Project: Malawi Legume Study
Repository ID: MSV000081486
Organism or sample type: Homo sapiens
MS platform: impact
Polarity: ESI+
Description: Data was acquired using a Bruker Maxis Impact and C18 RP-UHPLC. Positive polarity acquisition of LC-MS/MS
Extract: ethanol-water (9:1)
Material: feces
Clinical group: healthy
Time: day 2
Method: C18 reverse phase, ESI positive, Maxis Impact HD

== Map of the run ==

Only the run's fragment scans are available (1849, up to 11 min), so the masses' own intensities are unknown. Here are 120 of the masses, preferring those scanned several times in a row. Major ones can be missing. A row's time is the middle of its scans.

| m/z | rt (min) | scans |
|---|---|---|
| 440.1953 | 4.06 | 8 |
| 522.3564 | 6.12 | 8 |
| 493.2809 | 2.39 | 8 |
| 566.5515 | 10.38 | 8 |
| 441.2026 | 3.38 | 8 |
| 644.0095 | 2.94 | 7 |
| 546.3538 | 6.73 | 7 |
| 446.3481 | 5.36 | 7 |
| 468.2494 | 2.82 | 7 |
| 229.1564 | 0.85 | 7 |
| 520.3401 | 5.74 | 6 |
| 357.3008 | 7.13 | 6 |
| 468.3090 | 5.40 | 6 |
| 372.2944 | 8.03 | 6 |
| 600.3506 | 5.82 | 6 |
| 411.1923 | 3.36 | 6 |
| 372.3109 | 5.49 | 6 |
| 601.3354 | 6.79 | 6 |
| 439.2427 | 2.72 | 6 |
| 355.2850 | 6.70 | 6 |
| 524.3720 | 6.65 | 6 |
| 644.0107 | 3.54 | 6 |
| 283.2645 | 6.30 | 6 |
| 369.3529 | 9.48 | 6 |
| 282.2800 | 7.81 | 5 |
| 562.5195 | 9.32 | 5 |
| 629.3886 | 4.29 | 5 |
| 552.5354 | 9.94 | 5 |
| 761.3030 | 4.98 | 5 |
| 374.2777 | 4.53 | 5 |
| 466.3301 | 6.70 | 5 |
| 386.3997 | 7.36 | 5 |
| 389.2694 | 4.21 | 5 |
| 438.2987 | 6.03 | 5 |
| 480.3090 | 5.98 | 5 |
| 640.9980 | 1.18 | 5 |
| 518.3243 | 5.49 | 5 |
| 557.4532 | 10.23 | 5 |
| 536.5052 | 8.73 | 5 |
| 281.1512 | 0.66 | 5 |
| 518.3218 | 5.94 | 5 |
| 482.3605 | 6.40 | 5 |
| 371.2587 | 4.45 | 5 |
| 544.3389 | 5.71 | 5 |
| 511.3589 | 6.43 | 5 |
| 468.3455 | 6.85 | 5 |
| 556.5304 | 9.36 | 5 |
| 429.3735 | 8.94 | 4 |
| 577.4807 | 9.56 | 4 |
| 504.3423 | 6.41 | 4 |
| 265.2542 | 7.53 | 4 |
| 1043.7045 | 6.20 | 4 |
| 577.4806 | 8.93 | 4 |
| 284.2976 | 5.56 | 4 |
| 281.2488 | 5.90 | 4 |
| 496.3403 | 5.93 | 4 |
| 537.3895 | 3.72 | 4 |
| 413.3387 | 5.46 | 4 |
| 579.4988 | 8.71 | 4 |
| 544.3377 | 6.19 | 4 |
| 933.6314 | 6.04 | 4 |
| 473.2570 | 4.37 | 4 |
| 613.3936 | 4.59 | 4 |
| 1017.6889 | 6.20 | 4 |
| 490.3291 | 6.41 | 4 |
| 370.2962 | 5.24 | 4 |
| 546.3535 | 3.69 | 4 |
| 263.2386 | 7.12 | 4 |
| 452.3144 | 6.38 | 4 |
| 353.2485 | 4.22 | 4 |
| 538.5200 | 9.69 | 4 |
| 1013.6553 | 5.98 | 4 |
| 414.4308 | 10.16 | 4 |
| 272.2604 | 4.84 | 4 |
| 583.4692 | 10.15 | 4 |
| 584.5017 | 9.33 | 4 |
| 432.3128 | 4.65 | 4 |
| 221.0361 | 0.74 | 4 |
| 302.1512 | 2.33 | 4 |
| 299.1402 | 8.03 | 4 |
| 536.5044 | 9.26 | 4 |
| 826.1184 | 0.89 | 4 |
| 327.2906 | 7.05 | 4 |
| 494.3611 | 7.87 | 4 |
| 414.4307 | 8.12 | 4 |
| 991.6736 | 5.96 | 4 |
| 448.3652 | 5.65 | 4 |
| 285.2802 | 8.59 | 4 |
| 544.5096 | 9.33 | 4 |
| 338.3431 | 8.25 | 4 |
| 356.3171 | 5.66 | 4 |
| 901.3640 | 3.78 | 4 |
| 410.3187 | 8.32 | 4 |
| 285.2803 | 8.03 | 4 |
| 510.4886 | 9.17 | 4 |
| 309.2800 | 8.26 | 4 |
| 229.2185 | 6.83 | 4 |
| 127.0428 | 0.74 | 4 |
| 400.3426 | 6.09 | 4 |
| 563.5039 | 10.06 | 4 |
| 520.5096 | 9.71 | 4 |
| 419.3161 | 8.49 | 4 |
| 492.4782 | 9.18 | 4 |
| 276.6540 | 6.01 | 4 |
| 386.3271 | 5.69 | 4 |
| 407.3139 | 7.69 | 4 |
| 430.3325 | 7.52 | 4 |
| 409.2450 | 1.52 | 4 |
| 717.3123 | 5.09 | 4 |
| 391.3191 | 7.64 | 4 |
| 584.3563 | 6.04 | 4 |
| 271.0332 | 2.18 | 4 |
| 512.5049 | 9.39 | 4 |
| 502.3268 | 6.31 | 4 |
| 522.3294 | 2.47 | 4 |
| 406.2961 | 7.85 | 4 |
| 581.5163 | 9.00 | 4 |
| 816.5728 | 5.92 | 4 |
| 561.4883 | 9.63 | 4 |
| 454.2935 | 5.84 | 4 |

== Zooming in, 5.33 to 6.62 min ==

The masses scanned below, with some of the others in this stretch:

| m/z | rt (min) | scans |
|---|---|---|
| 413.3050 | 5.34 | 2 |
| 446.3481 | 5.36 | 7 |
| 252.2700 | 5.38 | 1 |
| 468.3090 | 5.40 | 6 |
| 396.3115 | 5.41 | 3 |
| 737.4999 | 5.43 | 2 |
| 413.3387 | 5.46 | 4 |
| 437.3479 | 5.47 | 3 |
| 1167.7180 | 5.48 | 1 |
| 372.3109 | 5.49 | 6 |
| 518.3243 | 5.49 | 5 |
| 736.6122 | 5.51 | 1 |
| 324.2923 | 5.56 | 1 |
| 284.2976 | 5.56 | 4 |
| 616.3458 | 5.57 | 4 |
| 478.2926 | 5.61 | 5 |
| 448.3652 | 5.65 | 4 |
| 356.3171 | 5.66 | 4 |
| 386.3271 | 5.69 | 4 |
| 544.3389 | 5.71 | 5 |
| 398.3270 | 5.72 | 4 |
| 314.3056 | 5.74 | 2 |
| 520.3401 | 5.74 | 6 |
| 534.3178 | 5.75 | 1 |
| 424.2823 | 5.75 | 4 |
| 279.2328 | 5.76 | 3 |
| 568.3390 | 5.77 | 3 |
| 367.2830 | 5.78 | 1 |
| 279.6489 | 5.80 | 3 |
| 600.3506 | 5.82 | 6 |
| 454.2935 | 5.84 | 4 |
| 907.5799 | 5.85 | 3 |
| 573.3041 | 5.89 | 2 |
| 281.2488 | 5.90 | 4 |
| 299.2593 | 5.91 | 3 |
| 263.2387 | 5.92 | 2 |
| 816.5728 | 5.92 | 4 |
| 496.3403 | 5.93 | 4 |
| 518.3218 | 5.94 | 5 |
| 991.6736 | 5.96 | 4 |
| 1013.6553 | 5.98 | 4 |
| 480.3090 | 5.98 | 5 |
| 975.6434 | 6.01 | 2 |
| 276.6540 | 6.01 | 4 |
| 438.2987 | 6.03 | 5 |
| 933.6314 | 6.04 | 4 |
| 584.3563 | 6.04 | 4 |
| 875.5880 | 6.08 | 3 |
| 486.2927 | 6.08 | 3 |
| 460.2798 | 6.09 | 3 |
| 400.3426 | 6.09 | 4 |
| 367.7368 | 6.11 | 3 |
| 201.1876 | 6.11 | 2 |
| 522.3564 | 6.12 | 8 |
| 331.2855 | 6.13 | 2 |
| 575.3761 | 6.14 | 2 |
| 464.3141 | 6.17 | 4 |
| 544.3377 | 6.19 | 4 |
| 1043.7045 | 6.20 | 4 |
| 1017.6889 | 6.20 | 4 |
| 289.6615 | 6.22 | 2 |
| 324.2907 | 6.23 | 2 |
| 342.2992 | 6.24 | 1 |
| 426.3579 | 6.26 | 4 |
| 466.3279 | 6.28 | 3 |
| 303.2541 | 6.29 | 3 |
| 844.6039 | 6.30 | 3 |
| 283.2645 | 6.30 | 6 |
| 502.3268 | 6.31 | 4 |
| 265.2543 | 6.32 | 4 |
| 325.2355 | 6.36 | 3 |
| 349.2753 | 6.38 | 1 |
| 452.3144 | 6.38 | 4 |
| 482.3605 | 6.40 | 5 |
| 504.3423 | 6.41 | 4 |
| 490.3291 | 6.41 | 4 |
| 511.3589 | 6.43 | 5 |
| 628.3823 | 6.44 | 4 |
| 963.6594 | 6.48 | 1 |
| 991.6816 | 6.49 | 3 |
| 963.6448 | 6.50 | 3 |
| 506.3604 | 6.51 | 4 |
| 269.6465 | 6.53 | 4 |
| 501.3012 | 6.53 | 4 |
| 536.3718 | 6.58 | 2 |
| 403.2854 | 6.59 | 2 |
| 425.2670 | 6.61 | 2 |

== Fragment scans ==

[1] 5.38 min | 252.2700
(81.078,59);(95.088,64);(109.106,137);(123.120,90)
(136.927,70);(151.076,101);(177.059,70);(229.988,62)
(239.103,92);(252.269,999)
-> Best ion formula, uncertain: C17H34N+. May be an in-source fragment.

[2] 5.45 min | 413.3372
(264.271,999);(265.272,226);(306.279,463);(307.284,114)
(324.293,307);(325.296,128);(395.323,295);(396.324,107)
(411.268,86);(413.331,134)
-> Best ion formula, uncertain: C23H45N2O4+. This scan alone may not settle the call. Confidence 0.86.
Peak assignments:
  264.271 = C18H34N+
  306.279 = C20H36NO+
  324.293 = C20H38NO2+ loss of C3H7NO2

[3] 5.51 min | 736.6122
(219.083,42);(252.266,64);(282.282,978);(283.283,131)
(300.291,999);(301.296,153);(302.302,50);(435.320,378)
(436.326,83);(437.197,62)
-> A weak lead: HexCer 38:2;O2, C44H83NO8, [M+H-H2O]+. Confidence 0.67.
Peak assignments:
  219.083 = C16H11O+
  282.282 = C18H36NO+
  300.291 = C18H38NO2+

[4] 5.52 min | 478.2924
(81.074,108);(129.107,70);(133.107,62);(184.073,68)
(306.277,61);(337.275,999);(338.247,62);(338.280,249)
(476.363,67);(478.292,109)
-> The ion is C23H45NO7P+. Confidence 0.96. Class: Glycerophospholipids.
Peak assignments:
  184.073 = C5H15NO4P+
  337.275 = C21H37O3+
  338.247 = C16H37NO4P+
  478.292 = C23H45NO7P+ (precursor)

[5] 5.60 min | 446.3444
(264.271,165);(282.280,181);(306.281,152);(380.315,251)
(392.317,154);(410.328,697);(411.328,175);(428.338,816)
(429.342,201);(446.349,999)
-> The ion is C24H48NO6+. This scan alone may not settle the call. Confidence 0.95.
Peak assignments:
  264.271 = C18H34N+
  282.280 = C18H36NO+
  380.315 = C23H42NO3+
  392.317 = C24H42NO3+ loss of 3 H2O
  410.328 = C24H44NO4+ loss of 2 H2O
  428.338 = C24H46NO5+ loss of H2O
  446.349 = C24H48NO6+ (precursor)

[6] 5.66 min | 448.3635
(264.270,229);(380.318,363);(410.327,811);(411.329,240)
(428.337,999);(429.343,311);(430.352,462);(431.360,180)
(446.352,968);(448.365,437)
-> Neutral losses: H2O to 430.352. Candidate ion formulas, none certain: C24H50NO6+ 0.89. Under C24H50NO6+: fragment formulas: 430.352 C24H48NO5+, 380.318 C23H42NO3+.

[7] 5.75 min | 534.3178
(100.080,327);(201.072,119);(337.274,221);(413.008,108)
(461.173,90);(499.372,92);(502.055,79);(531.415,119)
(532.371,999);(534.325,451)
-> Best ion formula, uncertain: C26H49NO8P+. This scan alone may not settle the call. Some main peaks are unassigned, so the spectrum may be mixed.

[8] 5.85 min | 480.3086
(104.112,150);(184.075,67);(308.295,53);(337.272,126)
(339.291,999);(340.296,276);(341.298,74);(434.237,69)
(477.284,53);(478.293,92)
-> The ion is C23H47NO7P+. Confidence 1.00. Class: Glycerophospholipids.
Peak assignments:
  308.295 = C20H38NO+
  339.291 = C21H39O3+

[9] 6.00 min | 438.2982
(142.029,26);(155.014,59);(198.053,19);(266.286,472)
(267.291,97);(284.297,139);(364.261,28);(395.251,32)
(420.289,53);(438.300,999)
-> Tentative: LPE O-16:1 (C21H44NO6P, [M+H]+). Belongs to ether lysophosphatidylethanolamine.
Peak assignments:
  266.286 = C18H36N+
  284.297 = C18H38NO+
  364.261 = C18H39NO4P+ loss of C3H6O2
  438.300 = C21H45NO6P+ (precursor)

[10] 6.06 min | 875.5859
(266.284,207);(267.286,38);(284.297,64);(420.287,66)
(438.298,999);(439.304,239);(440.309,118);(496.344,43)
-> Comes out with scan 9, and the two masses fit one molecule, C21H44NO6P, as [M+H]+ there and [2M+H]+ here. That would make the ion C42H89N2O12P2+.
Peak assignments:
  266.284 = C18H36N+
  284.297 = C18H38NO+
  496.344 = C24H51NO7P+

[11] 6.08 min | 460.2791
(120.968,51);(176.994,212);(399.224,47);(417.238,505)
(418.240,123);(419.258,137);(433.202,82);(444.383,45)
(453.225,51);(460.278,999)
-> Appears at about the same time as scan 9, and the two masses fit one molecule, C21H44NO6P, as [M+H]+ there and [M+Na]+ here. Likely the lipid LPE O-16:1 (C21H44NO6P, [M+Na]+). Confidence 0.75.
Peak assignments:
  120.968 = C2H2O4P+
  176.994 = C3H7NaO5P+
  417.238 = C19H39NaO6P+ loss of C2H5N
  460.278 = C21H44NNaO6P+ (precursor)

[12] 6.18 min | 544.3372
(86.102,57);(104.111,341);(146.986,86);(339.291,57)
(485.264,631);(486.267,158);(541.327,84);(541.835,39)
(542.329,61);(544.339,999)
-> C26H52NNaO7P+; most likely C26H52NO7P as [M+Na]+. No structure assigned. Confidence 0.99. Class: Glycerophospholipids.
Peak assignments:
  146.986 = C4H4O4P+
  485.264 = C23H43NaO7P+ loss of C3H9N
  544.339 = C26H52NNaO7P+ (precursor)

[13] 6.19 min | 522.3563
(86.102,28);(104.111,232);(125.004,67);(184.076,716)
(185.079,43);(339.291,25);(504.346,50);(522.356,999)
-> Appears at about the same time as scan 12, and the two masses fit one molecule, C26H52NO7P, as [M+Na]+ there and [M+H]+ here. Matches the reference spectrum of LPC 18:1: C26H52NO7P, ion [M+H]+. Compound class: lysophosphatidylcholine.
Peak assignments:
  184.076 = C12H10NO+
  339.291 = C21H39O3+
  504.346 = C26H51NO6P+ loss of H2O
  522.356 = C26H53NO7P+ (precursor)

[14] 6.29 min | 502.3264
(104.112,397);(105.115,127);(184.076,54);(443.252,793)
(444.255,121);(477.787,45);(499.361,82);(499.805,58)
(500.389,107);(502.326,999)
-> A weak lead: LPC O-16:1, C24H50NO6P, [M+Na]+.

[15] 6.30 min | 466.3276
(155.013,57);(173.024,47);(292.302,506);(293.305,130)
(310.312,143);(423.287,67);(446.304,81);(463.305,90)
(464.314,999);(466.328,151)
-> The ion is C23H49NO6P+.

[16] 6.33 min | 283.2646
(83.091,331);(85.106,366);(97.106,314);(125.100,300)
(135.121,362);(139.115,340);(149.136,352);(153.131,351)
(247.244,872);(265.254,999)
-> The ion is C18H35O2+. This scan alone may not settle the call. Some main peaks are unassigned, so the spectrum may be mixed.

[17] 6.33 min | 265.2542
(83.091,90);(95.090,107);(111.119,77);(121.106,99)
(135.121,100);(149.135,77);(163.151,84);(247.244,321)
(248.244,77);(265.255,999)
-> The ion is C18H33O+. This scan alone may not settle the call.

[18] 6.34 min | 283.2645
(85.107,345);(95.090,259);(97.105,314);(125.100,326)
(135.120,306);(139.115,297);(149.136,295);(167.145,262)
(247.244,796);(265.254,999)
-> The ion is C18H35O2+. This scan alone may not settle the call. Some main peaks are unassigned, so the spectrum may be mixed.

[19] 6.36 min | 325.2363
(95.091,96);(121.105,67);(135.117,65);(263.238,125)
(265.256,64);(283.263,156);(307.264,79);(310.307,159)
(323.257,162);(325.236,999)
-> The ion is C17H34NaO4+. This ion alone may not settle the call.

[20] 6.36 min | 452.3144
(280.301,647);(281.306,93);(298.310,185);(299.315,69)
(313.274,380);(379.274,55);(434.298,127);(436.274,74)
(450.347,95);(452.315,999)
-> Best ion formula, uncertain: C22H47NO6P+. Confidence 0.86.
Peak assignments:
  280.301 = C19H38N+
  298.310 = C19H40NO+
  313.274 = C19H37O3+
  452.315 = C22H47NO6P+ (precursor)

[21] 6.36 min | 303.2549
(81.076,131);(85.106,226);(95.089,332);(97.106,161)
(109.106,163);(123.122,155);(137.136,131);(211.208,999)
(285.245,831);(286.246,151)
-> The ion is C17H35O4+. This scan alone may not settle the call.

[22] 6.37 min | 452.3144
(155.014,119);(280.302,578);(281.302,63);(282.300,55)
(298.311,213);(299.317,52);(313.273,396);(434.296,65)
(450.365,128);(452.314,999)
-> Best ion formula, uncertain: C22H47NO6P+. Confidence 0.84. Class: Glycerophospholipids.
Peak assignments:
  280.302 = C19H38N+
  298.311 = C19H40NO+
  313.273 = C19H37O3+
  452.314 = C22H47NO6P+ (precursor)

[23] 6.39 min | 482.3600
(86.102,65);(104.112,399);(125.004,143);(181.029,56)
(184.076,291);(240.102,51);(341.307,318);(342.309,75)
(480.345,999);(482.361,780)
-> Likely the lipid LPC O-16:0 (C24H52NO6P, [M+H]+).

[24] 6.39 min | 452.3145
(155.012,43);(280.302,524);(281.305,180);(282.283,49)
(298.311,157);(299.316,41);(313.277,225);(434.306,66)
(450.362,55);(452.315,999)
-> Likely the lipid LPE O-17:1 (C22H46NO6P, [M+H]+). Confidence 0.85.
Peak assignments:
  155.012 = C3H8O5P+
  280.302 = C19H38N+
  282.283 = C18H36NO+
  298.311 = C19H40NO+
  313.277 = C19H37O3+
  434.306 = C22H45NO5P+ loss of H2O
  452.315 = C22H47NO6P+ (precursor)

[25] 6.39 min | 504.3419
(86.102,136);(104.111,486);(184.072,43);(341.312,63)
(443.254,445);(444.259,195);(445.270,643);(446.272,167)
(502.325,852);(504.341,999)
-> Appears at about the same time as scan 23, and the two masses fit one molecule, C24H52NO6P, as [M+H]+ there and [M+Na]+ here. That would make the ion C24H52NNaO6P+.

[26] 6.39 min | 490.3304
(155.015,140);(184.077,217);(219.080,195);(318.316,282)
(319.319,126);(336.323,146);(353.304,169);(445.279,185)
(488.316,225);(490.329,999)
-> Not annotated.

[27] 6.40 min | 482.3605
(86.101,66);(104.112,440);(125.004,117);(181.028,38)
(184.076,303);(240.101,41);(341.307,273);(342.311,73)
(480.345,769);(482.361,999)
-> The ion is C24H53NO6P+.

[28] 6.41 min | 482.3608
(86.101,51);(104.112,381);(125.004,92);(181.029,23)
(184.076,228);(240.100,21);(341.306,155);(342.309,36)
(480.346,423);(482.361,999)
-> Likely the lipid LPC O-16:0 (C24H52NO6P, [M+H]+).

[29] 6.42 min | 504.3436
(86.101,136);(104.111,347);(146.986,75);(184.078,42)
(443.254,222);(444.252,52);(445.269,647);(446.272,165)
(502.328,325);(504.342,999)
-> Appears at about the same time as scan 23, and together they fit one molecule, C24H52NO6P, as [M+H]+ there and [M+Na]+ here. A weak lead: LPC O-16:0, C24H52NO6P, [M+Na]+.

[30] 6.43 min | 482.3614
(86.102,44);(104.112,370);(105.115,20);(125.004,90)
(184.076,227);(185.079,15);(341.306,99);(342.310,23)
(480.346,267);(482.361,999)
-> The ion is C24H53NO6P+.

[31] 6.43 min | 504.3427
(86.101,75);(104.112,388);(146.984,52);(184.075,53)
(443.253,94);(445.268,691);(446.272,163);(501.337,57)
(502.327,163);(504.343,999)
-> Appears at about the same time as scan 23, and the two masses fit one molecule, C24H52NO6P, as [M+H]+ there and [M+Na]+ here. That would make the ion C24H52NNaO6P+.

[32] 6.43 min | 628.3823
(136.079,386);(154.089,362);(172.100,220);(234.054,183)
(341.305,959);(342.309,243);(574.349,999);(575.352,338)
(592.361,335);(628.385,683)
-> Neutral losses: 2 H2O to 592.361.

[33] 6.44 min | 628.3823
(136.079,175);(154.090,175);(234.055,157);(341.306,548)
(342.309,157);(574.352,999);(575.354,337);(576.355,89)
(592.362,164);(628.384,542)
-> Neutral losses: 2 H2O to 592.362, 3 H2O to 574.352.

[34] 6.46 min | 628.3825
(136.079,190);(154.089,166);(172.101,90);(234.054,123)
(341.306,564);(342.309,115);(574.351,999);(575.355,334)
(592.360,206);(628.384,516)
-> Neutral losses: 2 H2O to 592.360, 3 H2O to 574.351.

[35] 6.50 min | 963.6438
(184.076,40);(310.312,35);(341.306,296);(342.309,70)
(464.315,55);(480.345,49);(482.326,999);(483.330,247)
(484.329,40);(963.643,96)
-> The ion is C46H97N2O14P2+. Confidence 0.95. Class: Glycerophospholipids.
Peak assignments:
  184.076 = C12H10NO+
  341.306 = C21H41O3+
  963.643 = C46H97N2O14P2+ (precursor)

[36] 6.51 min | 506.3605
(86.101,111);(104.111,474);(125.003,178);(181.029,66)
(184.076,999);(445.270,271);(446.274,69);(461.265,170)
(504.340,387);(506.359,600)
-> The ion is C26H53NO6P+. This scan alone may not settle the call.

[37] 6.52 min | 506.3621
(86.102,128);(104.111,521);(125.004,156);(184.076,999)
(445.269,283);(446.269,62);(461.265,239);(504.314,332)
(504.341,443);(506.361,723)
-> C26H53NO6P+; most likely C26H52NO6P as [M+H]+. No structure assigned.

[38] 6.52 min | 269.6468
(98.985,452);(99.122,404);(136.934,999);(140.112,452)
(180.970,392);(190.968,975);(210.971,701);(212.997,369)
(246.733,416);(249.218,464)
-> No annotation.

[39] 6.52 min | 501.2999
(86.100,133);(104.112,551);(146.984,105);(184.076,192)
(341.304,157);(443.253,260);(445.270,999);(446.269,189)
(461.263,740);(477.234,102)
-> Best ion formula, uncertain: C24H47NaO7P+. This ion alone may not settle the call. Confidence 0.52.
Peak assignments:
  443.253 = C21H41NaO6P+ loss of C3H6O
  461.263 = C21H43NaO7P+ loss of C3H4

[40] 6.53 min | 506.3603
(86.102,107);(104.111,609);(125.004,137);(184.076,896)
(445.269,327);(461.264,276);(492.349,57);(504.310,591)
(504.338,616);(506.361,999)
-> A weak lead: LPC O-18:2, C26H52NO6P, [M+H]+. Some main peaks are unassigned, so the spectrum may be mixed.

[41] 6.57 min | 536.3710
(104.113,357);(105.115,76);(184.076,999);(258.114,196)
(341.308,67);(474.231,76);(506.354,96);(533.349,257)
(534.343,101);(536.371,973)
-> A weak lead: PC O-19:1, C27H54NO7P, [M+H]+. Confidence 0.56.
Peak assignments:
  341.308 = C21H41O3+
  536.371 = C27H55NO7P+ (precursor)

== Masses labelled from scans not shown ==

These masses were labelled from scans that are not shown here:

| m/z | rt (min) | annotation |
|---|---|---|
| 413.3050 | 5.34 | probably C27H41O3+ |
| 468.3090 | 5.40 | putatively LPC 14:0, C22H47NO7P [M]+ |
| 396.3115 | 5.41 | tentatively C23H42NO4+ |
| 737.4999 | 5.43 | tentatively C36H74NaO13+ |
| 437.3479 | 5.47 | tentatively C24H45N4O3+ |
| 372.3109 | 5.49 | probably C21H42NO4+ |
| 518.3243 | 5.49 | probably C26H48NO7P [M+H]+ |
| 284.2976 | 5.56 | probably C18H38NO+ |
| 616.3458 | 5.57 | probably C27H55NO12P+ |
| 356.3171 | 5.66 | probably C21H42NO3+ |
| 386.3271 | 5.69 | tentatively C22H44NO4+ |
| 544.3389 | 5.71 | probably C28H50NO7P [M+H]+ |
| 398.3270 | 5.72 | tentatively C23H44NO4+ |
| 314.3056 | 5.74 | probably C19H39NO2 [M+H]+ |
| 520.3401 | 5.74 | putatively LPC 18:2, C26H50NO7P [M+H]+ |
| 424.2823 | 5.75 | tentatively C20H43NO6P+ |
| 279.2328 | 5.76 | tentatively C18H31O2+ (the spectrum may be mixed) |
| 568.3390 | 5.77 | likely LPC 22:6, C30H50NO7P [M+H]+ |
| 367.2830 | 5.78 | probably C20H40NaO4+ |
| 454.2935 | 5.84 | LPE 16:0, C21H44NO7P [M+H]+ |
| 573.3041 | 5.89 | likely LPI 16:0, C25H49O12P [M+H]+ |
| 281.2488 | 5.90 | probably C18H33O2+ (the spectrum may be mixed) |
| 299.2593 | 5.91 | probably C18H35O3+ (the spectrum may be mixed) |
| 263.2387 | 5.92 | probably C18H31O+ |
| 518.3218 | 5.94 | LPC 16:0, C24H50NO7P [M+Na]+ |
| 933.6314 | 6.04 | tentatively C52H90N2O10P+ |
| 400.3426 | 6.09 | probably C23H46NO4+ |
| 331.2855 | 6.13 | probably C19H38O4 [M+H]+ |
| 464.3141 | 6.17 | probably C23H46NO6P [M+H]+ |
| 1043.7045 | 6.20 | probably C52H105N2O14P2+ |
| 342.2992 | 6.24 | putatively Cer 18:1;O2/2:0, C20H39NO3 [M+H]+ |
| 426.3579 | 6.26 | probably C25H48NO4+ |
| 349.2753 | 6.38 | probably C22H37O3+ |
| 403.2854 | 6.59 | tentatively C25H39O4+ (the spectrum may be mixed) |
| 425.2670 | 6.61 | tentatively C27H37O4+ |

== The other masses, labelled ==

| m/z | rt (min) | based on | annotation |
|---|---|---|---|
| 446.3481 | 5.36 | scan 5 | probably C24H48NO6+ |
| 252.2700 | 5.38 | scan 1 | tentatively C17H34N+ |
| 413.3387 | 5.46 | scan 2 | tentatively C23H45N2O4+ |
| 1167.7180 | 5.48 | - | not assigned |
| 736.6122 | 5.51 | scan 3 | tentatively HexCer 38:2;O2, C44H83NO8 [M+H-H2O]+ |
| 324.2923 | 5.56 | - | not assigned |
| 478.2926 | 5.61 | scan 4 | C23H45NO7P+ |
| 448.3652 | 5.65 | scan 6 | not assigned |
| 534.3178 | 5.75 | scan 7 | tentatively C26H49NO8P+ (the spectrum may be mixed) |
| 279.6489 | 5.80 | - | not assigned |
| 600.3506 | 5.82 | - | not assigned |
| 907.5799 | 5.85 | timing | probably [2M+H]+ of the molecule that gives 454.2935 (LPE 16:0) |
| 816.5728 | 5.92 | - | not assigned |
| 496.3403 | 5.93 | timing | probably [M+H]+ of the molecule that gives 518.3218 (LPC 16:0) |
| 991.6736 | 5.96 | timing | probably [2M+H]+ of the molecule that gives 518.3218 (LPC 16:0) |
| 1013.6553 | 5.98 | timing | probably [2M+Na]+ of the molecule that gives 518.3218 (LPC 16:0) |
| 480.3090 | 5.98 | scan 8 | C23H47NO7P+ |
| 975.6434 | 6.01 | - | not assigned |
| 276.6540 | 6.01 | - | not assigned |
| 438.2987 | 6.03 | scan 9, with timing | probably [M+H]+ of the molecule that gives 460.2798 (likely LPE O-16:1) |
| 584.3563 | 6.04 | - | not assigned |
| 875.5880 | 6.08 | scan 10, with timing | probably [2M+H]+ of the molecule that gives 460.2798 (likely LPE O-16:1) |
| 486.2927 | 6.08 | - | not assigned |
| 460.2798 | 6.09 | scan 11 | likely LPE O-16:1, C21H44NO6P [M+Na]+ |
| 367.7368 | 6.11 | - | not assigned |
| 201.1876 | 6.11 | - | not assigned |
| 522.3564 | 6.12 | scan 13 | putatively LPC 18:1, C26H52NO7P [M+H]+ |
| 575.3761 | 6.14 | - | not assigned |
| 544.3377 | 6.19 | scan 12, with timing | probably [M+Na]+ of the molecule that gives 522.3564 (putatively LPC 18:1) |
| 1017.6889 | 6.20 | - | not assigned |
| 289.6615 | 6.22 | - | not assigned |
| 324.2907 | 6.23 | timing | probably [M+H-H2O]+ of the molecule that gives 342.2992 (putatively Cer 18:1;O2/2:0) |
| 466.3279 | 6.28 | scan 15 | probably C23H49NO6P+ |
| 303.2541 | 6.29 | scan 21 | probably C17H35O4+ |
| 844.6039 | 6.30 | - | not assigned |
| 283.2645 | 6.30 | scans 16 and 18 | probably C18H35O2+ (the spectrum may be mixed) |
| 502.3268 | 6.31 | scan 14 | tentatively LPC O-16:1, C24H50NO6P [M+Na]+ |
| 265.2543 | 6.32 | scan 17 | probably C18H33O+ |
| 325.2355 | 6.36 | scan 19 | probably C17H34NaO4+ |
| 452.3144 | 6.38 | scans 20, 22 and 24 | likely LPE O-17:1, C22H46NO6P [M+H]+ |
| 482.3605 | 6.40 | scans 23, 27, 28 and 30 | likely LPC O-16:0, C24H52NO6P [M+H]+ |
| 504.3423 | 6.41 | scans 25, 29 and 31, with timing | probably [M+Na]+ of the molecule that gives 482.3605 (likely LPC O-16:0) |
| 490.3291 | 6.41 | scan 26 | not assigned |
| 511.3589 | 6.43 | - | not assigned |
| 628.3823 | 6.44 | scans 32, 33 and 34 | not assigned |
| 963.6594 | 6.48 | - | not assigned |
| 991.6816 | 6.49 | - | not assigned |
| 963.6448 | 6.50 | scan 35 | C46H97N2O14P2+ |
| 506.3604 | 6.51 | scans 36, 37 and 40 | tentatively LPC O-18:2, C26H52NO6P [M+H]+ (the spectrum may be mixed) |
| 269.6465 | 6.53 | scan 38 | not assigned |
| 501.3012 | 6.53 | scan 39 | tentatively C24H47NaO7P+ |
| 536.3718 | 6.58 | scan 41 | tentatively PC O-19:1, C27H54NO7P [M+H]+ |

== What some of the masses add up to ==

- At 5.84 min, 2 masses probably come from one molecule, LPE 16:0 (C21H44NO7P): 454.2935 [M+H]+ and 907.5799 [2M+H]+.
- At 5.94 min, 4 masses probably come from one molecule, LPC 16:0 (C24H50NO7P): 518.3218 [M+Na]+, 496.3403 [M+H]+, 991.6736 [2M+H]+ and 1013.6553 [2M+Na]+.
- At 6.09 min, 3 masses probably come from one molecule, likely LPE O-16:1 (C21H44NO6P): 460.2798 [M+Na]+, 438.2987 [M+H]+ and 875.5880 [2M+H]+.
- At 6.12 min, 2 masses probably come from one molecule, putatively LPC 18:1 (C26H52NO7P): 522.3564 [M+H]+ and 544.3377 [M+Na]+.
- At 6.24 min, 2 masses probably come from one molecule, putatively Cer 18:1;O2/2:0 (C20H39NO3): 342.2992 [M+H]+ and 324.2907 [M+H-H2O]+.
- At 6.40 min, 2 masses probably come from one molecule, likely LPC O-16:0 (C24H52NO6P): 482.3605 [M+H]+ and 504.3423 [M+Na]+.